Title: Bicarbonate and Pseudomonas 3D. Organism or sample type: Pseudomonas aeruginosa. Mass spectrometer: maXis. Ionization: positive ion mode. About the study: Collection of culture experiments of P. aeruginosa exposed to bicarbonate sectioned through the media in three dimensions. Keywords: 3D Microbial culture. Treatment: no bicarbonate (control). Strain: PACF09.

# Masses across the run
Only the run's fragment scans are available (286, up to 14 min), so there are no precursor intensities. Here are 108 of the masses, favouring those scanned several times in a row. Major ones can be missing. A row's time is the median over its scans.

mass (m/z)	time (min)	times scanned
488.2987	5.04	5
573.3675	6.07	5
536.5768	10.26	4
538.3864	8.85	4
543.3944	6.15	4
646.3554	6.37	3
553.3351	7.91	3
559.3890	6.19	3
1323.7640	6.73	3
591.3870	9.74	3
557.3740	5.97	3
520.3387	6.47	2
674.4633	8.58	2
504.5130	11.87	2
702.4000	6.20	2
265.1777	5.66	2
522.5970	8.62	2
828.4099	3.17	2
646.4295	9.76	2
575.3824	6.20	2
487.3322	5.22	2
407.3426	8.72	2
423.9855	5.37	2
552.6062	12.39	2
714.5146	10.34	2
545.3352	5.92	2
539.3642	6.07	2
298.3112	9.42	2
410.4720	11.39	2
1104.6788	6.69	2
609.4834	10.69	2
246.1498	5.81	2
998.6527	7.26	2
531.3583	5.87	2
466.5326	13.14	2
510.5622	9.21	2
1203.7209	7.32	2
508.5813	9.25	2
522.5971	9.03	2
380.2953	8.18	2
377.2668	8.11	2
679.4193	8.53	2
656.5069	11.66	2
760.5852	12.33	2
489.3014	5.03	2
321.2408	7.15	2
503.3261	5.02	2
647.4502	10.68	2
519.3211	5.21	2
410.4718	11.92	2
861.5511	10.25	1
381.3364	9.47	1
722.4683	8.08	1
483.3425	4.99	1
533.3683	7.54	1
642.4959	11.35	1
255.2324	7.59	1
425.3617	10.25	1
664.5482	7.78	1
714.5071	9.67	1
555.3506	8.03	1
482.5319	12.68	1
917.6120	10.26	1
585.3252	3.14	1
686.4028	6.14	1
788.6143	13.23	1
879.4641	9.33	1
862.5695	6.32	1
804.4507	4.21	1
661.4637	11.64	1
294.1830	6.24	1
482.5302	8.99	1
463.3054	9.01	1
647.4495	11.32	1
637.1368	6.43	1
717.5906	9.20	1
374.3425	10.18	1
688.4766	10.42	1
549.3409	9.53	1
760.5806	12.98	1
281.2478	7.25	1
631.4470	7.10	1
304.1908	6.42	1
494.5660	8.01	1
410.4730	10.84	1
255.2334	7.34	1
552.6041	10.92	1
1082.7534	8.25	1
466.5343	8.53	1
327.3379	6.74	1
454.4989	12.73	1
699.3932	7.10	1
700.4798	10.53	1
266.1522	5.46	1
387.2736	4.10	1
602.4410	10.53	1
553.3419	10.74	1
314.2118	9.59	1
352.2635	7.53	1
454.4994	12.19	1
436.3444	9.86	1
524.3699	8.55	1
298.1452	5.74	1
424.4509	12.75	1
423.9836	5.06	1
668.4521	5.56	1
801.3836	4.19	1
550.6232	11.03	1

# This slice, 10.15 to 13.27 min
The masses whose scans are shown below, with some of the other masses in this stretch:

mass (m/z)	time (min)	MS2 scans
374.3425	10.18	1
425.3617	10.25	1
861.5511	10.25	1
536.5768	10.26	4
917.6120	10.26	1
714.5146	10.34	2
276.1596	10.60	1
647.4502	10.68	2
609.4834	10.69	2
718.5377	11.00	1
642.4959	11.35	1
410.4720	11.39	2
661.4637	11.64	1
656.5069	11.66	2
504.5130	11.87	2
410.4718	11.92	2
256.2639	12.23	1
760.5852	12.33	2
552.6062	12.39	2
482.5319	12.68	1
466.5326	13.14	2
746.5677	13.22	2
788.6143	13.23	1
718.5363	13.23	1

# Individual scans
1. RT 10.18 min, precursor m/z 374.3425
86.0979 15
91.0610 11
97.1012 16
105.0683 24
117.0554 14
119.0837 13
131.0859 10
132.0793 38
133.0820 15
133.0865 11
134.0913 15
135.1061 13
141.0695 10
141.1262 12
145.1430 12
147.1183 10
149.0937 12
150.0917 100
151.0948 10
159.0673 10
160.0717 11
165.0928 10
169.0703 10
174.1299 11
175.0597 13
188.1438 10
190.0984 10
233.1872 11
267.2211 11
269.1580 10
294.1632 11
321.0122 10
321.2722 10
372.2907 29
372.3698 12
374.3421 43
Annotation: Ion formula probably C25H44NO+. Some main peaks are unassigned, so the spectrum may be mixed.

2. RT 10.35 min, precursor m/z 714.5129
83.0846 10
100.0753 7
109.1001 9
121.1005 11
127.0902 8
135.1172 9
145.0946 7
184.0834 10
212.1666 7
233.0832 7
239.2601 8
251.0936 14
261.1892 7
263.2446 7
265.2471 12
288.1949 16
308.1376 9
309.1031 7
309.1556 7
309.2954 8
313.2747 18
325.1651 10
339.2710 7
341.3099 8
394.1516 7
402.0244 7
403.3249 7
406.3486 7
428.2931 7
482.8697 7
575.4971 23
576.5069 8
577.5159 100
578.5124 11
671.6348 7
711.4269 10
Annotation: Small ions: 135.1172 C10H15+, 83.0846 C6H11+.

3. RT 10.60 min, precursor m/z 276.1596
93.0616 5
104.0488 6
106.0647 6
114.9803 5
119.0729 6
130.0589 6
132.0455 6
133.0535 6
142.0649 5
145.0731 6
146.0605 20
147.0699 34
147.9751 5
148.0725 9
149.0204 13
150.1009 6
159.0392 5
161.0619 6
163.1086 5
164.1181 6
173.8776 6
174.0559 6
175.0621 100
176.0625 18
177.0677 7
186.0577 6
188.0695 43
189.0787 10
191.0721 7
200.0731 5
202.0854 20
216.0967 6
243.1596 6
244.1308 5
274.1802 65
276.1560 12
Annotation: Likely formula C16H21NO3 ([M+H]+, ion C16H22NO3+).
Peak assignments:
276.1560: C16H22NO3+ precursor
202.0854: C12H12NO2+ (loss of C4H10O)
188.0695: C11H10NO2+ (loss of C5H12O)
175.0621: C10H9NO2+•
174.0559: C10H8NO2+
146.0605: C9H8NO+
142.0649: C10H8N+
106.0647: C7H8N+
104.0488: C7H6N+

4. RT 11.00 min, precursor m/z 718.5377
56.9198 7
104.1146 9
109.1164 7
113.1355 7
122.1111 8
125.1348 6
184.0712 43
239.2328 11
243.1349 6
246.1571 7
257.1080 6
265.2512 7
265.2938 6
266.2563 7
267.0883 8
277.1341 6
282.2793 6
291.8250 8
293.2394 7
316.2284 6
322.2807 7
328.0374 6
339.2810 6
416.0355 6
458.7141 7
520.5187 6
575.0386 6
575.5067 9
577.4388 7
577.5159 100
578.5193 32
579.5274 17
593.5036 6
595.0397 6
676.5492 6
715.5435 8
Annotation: Ion formula C39H77NO8P+; adduct and structure open.
Peak assignments:
593.5036: C37H70O3P+
577.5159: C37H69O4+
575.5067: C37H67O4+
316.2284: C20H30NO2+
282.2793: C18H36NO+
265.2512: C18H33O+
243.1349: C9H24O5P+

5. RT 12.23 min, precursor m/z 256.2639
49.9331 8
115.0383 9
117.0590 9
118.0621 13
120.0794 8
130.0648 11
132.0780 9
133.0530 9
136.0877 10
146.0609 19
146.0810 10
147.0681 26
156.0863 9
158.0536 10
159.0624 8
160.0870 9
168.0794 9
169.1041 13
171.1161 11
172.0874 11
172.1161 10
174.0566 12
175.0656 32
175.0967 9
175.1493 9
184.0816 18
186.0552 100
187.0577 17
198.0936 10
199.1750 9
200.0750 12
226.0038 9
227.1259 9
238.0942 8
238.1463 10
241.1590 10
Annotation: No annotation.

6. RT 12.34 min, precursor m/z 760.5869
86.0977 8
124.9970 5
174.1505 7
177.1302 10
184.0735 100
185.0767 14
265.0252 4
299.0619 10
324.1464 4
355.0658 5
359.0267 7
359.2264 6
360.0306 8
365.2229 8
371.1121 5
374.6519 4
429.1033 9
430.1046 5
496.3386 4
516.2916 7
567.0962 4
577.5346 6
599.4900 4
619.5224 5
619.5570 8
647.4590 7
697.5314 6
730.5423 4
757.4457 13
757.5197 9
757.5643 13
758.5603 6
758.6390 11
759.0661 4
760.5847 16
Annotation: PC 34:1, C42H82NO8P, [M+H]+; phosphatidylcholine by its class-specific fragments.
Peak assignments:
760.5847: C42H83NO8P+ precursor
730.5423: C40H77NO8P+ (loss of C2H6)
647.4590: C35H68O8P+
619.5224: C39H72O3P+
496.3386: C24H51NO7P+
184.0735: C5H15NO4P+

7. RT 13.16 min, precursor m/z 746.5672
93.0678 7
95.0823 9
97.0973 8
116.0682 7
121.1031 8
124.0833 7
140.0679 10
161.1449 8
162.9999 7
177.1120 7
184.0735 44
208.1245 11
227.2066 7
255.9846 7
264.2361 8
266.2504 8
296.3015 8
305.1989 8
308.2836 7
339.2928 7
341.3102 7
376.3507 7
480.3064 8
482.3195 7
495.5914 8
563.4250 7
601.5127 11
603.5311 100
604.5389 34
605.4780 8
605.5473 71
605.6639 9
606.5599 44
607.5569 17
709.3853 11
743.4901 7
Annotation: Ion formula C41H81NO8P+; adduct and structure open.
Peak assignments:
606.5599: C35H77NO4P+
605.5473: C39H73O4+
604.5389: C35H75NO4P+
603.5311: C39H71O4+
482.3195: C23H49NO7P+
480.3064: C23H47NO7P+
184.0735: C5H15NO4P+
162.9999: CH8O7P+

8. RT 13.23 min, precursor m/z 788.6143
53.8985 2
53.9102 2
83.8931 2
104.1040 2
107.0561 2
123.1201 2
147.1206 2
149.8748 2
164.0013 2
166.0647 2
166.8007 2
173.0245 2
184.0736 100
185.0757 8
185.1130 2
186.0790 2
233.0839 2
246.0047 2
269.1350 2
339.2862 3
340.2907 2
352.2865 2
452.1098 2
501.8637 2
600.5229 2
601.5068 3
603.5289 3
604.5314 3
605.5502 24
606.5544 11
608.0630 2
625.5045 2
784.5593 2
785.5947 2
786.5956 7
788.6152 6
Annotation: [M+H]+ of PC 36:1, C44H86NO8P (rule-based lipid annotation).
Peak assignments:
788.6152: C44H87NO8P+ precursor
605.5502: C39H73O4+
184.0736: C5H15NO4P+

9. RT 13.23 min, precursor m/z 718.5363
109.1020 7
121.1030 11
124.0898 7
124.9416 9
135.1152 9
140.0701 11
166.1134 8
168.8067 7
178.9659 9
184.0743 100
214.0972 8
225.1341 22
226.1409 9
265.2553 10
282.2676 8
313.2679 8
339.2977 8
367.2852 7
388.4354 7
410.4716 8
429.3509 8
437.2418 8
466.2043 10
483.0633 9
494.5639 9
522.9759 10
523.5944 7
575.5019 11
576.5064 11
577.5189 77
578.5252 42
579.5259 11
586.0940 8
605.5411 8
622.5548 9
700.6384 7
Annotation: Ion formula C39H77NO8P+; adduct and structure open. Likely class: Glycerophospholipids.
Peak assignments:
578.5252: C33H73NO4P+
577.5189: C37H69O4+
576.5064: C33H71NO4P+
575.5019: C37H67O4+
494.5639: C34H72N+
429.3509: C25H50O3P+
410.4716: C28H60N+
367.2852: C22H39O4+
140.0701: C7H10NO2+
109.1020: C8H13+

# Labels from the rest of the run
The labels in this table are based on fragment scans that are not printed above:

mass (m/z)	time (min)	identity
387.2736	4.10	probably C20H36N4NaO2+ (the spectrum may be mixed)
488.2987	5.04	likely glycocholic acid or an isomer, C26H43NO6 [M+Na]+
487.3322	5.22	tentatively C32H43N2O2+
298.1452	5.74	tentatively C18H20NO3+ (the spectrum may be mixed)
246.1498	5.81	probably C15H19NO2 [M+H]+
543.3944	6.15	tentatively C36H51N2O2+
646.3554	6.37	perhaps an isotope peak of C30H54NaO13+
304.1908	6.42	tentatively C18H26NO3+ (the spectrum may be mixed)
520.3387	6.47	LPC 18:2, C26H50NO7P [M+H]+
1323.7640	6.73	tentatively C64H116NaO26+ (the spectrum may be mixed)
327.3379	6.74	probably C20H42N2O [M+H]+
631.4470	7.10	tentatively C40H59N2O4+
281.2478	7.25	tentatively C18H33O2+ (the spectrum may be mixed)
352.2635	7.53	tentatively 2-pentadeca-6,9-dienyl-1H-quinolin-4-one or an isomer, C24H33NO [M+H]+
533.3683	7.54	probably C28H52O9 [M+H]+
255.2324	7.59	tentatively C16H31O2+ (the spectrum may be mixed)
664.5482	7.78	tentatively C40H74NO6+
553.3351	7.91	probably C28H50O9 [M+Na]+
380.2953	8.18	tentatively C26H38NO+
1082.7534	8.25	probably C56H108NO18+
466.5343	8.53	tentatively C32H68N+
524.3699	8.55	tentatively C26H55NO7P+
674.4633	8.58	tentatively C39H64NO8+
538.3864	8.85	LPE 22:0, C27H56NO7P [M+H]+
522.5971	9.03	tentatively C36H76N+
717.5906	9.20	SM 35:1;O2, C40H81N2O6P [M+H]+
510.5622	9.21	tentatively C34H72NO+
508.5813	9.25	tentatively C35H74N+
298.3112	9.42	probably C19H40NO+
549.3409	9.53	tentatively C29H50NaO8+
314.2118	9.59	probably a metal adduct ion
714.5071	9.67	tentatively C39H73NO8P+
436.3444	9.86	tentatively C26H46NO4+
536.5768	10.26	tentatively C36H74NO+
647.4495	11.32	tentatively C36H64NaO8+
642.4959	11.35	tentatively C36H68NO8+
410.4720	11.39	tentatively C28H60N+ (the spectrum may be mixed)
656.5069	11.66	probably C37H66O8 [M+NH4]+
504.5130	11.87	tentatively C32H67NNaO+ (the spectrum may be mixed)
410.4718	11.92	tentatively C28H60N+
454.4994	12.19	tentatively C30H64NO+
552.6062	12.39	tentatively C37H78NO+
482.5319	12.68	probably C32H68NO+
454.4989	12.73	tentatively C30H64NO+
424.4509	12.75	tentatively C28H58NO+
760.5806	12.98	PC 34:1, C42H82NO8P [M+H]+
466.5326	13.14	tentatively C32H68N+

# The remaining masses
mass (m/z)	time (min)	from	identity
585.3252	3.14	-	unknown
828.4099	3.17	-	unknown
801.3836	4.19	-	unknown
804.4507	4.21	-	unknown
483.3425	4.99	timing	probably [M+NH4]+ of the molecule that gives 488.2987 (likely glycocholic acid or an isomer)
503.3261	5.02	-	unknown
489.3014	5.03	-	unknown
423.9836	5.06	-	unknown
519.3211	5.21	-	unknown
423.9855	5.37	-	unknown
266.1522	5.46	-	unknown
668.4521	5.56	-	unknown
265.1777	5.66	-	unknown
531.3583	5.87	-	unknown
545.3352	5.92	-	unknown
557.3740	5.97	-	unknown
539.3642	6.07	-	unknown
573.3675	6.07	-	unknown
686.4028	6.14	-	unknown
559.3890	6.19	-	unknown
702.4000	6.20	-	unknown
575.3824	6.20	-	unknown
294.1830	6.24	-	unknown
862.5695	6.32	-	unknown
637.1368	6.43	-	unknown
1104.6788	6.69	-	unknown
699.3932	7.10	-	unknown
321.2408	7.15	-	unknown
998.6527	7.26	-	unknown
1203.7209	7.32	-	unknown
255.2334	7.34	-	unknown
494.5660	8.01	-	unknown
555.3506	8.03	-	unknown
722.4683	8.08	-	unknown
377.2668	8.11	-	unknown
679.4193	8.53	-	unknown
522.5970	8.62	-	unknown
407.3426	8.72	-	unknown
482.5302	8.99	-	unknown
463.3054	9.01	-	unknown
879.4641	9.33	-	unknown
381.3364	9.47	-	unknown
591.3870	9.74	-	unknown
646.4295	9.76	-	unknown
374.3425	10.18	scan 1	tentatively C25H44NO+ (the spectrum may be mixed)
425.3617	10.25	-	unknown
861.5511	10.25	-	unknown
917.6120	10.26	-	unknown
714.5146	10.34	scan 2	unknown
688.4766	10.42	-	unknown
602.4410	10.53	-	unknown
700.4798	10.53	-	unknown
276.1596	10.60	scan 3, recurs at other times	probably C16H21NO3 [M+H]+ (perhaps background, or a peak's tail)
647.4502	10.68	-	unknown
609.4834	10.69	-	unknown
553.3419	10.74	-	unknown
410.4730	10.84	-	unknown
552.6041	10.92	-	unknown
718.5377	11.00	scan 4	C39H77NO8P+
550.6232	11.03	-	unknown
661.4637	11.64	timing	probably [M+Na]+ of the molecule that gives 656.5069 (C37H66O8)
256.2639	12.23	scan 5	unknown
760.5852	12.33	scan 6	PC 34:1, C42H82NO8P [M+H]+
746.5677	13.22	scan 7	C41H81NO8P+
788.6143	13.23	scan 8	PC 36:1, C44H86NO8P [M+H]+
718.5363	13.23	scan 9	C39H77NO8P+

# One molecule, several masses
- At 5.04 min, 2 masses probably come from one molecule, likely glycocholic acid or an isomer (C26H43NO6): 488.2987 [M+Na]+ and 483.3425 [M+NH4]+.
- At 11.66 min, 2 masses probably come from one molecule, C37H66O8: 656.5069 [M+NH4]+ and 661.4637 [M+Na]+.